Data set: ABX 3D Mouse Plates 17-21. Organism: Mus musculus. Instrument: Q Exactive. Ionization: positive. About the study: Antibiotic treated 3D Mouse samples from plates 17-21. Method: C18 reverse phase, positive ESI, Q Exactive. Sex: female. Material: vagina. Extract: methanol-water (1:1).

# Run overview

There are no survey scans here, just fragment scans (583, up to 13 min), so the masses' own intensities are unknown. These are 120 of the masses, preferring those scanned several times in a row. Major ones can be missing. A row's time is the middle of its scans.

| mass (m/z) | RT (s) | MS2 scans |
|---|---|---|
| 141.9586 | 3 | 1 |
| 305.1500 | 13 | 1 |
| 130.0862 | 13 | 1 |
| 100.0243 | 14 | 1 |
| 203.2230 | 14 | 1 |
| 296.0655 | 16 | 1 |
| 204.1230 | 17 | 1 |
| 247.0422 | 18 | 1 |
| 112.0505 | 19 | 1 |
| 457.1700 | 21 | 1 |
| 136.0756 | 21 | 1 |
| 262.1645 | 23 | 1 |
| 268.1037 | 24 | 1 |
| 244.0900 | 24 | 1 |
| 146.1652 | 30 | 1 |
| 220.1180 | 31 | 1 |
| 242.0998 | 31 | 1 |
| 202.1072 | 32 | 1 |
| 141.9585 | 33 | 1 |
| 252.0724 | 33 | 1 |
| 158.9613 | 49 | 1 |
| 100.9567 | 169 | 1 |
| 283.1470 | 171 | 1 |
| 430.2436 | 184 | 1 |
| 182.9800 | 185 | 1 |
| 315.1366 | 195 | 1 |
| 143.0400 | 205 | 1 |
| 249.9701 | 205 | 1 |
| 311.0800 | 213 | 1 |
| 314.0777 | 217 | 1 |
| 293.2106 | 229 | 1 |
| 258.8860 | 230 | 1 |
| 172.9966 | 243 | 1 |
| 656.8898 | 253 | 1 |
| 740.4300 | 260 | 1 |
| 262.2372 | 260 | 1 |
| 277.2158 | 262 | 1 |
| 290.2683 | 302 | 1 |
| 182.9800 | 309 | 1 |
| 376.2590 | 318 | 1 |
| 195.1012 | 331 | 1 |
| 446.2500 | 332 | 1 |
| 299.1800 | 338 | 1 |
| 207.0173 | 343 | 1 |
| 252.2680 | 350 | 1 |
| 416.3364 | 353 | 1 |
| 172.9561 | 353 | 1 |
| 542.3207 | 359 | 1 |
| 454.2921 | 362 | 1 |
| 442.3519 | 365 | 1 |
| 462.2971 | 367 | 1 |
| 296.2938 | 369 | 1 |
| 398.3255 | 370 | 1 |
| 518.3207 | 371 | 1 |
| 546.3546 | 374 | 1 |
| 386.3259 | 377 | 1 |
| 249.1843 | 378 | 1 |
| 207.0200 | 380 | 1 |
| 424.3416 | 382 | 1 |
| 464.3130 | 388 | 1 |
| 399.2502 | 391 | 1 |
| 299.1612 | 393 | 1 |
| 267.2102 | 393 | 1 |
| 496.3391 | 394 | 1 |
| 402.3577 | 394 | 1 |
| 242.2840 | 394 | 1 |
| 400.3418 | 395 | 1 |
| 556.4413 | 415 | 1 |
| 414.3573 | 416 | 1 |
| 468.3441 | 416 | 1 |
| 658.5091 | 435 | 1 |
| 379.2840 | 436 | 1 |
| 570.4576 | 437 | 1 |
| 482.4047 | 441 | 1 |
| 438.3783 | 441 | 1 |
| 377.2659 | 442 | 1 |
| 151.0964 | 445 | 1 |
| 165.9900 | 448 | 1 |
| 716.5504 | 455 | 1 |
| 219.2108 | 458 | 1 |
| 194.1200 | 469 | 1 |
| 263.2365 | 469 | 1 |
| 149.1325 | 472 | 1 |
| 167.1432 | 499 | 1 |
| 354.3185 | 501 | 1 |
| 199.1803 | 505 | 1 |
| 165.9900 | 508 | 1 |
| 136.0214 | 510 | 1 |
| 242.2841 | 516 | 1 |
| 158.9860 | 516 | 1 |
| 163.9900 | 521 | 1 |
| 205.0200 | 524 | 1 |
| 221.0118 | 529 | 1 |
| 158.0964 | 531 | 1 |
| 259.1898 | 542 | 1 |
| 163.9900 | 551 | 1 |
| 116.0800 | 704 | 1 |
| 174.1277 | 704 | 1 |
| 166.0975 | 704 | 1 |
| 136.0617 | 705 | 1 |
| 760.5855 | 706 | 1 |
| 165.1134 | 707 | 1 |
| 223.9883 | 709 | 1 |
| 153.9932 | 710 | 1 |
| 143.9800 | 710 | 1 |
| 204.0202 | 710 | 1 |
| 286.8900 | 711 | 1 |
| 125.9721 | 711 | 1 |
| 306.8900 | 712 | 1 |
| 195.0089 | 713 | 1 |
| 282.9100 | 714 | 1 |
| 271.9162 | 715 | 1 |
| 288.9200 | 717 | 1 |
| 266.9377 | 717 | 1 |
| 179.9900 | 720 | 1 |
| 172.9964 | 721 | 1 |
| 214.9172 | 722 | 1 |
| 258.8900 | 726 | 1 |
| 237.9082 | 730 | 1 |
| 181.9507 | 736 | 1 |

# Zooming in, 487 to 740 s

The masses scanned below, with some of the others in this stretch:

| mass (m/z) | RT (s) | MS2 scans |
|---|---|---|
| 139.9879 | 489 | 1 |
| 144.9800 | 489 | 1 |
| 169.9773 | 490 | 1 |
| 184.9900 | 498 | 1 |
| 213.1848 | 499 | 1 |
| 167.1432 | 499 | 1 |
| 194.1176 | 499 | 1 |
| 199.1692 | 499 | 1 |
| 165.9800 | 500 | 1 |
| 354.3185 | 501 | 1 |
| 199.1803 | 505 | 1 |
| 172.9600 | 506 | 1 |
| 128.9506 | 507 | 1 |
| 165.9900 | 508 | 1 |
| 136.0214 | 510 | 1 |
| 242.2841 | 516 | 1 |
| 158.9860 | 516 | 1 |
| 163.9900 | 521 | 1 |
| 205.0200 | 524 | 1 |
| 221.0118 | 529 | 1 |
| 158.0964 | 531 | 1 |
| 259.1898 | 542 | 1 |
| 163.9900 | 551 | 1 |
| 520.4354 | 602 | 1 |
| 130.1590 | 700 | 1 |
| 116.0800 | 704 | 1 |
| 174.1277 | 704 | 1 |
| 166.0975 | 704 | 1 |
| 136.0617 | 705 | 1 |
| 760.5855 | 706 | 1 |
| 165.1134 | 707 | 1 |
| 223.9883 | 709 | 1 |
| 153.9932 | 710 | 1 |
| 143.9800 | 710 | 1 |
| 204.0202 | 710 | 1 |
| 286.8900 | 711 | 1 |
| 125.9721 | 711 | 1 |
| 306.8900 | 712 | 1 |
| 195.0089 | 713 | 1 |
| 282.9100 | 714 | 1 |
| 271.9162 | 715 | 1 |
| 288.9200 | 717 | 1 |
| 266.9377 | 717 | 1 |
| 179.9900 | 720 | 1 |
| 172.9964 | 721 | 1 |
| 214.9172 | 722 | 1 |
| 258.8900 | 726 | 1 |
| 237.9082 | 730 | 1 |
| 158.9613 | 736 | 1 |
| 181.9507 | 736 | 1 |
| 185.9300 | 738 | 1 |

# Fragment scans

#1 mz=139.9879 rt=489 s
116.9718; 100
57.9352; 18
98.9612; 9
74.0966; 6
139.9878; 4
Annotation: Likely inorganic or metal-containing ion. This scan alone may not settle the call.

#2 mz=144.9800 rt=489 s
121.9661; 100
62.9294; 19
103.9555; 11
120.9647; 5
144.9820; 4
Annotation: Likely inorganic or metal-containing ion. This scan alone may not settle the call.

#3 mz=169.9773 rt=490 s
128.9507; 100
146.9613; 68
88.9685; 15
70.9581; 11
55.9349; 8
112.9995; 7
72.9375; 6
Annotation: Likely inorganic or metal-containing ion.

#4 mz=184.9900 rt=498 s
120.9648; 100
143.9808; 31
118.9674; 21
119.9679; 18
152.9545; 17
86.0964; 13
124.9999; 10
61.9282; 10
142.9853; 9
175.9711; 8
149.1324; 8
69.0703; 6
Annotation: Likely inorganic or metal-containing ion.

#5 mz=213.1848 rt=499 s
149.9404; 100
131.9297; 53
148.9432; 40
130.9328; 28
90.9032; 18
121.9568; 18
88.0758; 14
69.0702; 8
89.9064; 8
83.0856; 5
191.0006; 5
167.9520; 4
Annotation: Ion formula probably C13H25O2+. Much of the strong signal is not assigned to this ion.

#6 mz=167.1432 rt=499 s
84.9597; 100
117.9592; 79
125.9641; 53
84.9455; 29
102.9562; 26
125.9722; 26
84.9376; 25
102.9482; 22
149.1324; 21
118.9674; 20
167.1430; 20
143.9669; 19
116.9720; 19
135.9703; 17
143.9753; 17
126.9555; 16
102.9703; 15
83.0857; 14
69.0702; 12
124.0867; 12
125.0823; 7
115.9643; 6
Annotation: Ion formula probably C11H19O+. Much of the strong signal is not assigned to this ion.

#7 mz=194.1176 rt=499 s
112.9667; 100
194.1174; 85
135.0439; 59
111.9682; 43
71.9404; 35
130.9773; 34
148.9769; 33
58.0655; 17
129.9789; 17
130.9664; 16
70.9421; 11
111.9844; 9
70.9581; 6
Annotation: The ion is C11H16NO2+. Much of the strong signal is not assigned to this ion.

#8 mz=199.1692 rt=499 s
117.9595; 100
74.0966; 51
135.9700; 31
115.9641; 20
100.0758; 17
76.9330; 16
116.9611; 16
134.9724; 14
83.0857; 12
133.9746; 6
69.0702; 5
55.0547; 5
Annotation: Likely formula C12H22O2 ([M+H]+, ion C12H23O2+). Much of the strong signal is not assigned to this ion.

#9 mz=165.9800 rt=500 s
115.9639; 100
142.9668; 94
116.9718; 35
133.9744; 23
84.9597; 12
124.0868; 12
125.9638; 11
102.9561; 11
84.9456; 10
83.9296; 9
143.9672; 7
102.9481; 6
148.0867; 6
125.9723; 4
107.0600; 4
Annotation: Likely inorganic or metal-containing ion.

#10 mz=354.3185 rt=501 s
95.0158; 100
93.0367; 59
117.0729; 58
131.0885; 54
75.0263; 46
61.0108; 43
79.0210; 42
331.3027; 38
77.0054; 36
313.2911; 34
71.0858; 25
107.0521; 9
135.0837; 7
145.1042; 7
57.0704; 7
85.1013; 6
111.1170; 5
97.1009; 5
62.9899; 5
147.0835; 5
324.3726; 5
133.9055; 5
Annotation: No formula scored well. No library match.

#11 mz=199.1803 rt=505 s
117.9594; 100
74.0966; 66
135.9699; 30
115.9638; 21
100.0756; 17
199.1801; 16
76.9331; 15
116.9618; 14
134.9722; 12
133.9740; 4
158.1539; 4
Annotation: Likely formula C11H22N2O ([M+H]+, ion C11H23N2O+). Much of the strong signal is not assigned to this ion.

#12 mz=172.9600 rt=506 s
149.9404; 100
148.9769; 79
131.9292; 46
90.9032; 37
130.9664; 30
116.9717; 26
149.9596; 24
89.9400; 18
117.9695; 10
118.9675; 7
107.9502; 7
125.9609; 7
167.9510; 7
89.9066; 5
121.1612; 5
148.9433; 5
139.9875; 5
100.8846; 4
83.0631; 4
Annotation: Likely inorganic or metal-containing ion.

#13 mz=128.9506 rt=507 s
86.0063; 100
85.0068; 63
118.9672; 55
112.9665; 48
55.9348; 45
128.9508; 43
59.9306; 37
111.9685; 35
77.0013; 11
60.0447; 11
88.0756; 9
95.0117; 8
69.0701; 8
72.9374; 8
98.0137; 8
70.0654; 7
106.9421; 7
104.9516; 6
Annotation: Likely inorganic or metal-containing ion. This scan alone may not settle the call.

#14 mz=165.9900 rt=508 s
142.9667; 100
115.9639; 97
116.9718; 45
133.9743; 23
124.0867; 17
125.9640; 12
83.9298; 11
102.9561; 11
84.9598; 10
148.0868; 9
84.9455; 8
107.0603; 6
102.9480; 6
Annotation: Likely inorganic or metal-containing ion.

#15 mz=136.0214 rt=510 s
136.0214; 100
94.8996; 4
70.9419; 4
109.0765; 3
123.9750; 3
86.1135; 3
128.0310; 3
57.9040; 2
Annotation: Likely inorganic or metal-containing ion. This scan alone may not settle the call.

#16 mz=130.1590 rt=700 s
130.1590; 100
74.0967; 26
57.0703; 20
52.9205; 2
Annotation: The ion is C8H20N+. Class: Organonitrogen compounds.
Assigned peaks: 57.0703: C4H9+; 74.0967: C4H12N+; 130.1590: precursor

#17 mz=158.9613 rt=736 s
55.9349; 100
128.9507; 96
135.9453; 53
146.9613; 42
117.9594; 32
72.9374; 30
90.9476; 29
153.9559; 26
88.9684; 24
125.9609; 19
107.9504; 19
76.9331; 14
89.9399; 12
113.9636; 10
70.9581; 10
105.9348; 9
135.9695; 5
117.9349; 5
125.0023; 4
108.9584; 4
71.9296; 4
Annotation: Likely salt cluster ion.

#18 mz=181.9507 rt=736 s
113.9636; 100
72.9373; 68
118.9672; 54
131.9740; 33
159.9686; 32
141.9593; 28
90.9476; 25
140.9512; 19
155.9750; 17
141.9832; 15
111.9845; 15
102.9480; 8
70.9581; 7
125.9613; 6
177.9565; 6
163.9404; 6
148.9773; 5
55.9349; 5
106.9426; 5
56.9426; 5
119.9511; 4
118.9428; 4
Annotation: Likely inorganic or metal-containing ion.

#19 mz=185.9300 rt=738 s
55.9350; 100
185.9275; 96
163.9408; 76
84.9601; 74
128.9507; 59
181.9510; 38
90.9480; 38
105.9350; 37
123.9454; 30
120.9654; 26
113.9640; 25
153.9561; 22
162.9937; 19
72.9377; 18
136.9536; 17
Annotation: Likely inorganic or metal-containing ion.

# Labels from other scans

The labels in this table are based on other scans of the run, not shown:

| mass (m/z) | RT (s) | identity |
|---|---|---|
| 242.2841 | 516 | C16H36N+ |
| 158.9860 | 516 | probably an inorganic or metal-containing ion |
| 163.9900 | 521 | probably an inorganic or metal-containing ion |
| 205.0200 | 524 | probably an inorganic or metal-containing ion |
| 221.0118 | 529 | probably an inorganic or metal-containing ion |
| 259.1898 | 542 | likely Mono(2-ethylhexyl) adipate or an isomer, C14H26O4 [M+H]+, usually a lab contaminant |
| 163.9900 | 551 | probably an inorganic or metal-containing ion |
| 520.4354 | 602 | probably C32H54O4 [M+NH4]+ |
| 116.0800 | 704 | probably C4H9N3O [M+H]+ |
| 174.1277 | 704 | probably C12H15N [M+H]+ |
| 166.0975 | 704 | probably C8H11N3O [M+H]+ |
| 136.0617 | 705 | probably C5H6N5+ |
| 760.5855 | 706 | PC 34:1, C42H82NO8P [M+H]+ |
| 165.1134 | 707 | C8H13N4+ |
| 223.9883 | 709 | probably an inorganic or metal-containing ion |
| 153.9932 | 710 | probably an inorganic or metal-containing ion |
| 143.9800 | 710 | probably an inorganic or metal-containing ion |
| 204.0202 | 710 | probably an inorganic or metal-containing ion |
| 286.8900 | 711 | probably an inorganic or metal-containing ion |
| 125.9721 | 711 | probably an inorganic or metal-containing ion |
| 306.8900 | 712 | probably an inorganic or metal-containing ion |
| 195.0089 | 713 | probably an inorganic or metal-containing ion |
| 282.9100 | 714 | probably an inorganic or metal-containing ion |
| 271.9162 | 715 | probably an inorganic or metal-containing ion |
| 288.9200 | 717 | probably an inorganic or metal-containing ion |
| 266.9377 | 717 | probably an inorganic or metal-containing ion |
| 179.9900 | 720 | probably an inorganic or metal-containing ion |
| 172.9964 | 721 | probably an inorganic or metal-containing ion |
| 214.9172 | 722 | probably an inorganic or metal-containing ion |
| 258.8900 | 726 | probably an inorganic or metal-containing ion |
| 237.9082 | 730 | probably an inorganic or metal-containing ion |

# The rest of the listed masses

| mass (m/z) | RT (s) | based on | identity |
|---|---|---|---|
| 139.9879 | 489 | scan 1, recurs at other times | probably an inorganic or metal-containing ion (perhaps background, or a peak's tail) |
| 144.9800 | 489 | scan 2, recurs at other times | probably an inorganic or metal-containing ion (perhaps background, or a peak's tail) |
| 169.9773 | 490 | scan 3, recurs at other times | probably an inorganic or metal-containing ion (perhaps background, or a peak's tail) |
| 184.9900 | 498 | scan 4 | probably an inorganic or metal-containing ion |
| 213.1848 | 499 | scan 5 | tentatively C13H25O2+ (the spectrum may be mixed) |
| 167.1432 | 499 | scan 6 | tentatively C11H19O+ (the spectrum may be mixed) |
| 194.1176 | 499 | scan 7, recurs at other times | probably C11H16NO2+ (the spectrum may be mixed) (perhaps background, or a peak's tail) |
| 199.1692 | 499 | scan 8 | probably C12H22O2 [M+H]+ (the spectrum may be mixed) |
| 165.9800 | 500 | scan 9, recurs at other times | probably an inorganic or metal-containing ion (perhaps background, or a peak's tail) |
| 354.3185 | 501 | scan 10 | unknown |
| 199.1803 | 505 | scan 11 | probably C11H22N2O [M+H]+ (the spectrum may be mixed) |
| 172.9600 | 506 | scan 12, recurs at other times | probably an inorganic or metal-containing ion (perhaps background, or a peak's tail) |
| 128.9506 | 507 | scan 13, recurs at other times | probably an inorganic or metal-containing ion (perhaps background, or a peak's tail) |
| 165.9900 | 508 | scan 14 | probably an inorganic or metal-containing ion |
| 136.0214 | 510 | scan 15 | probably an inorganic or metal-containing ion |
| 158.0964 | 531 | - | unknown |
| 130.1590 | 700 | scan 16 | C8H20N+ |
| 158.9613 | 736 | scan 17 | probably a salt cluster ion |
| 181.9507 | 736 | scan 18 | probably an inorganic or metal-containing ion |
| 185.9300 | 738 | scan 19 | probably an inorganic or metal-containing ion |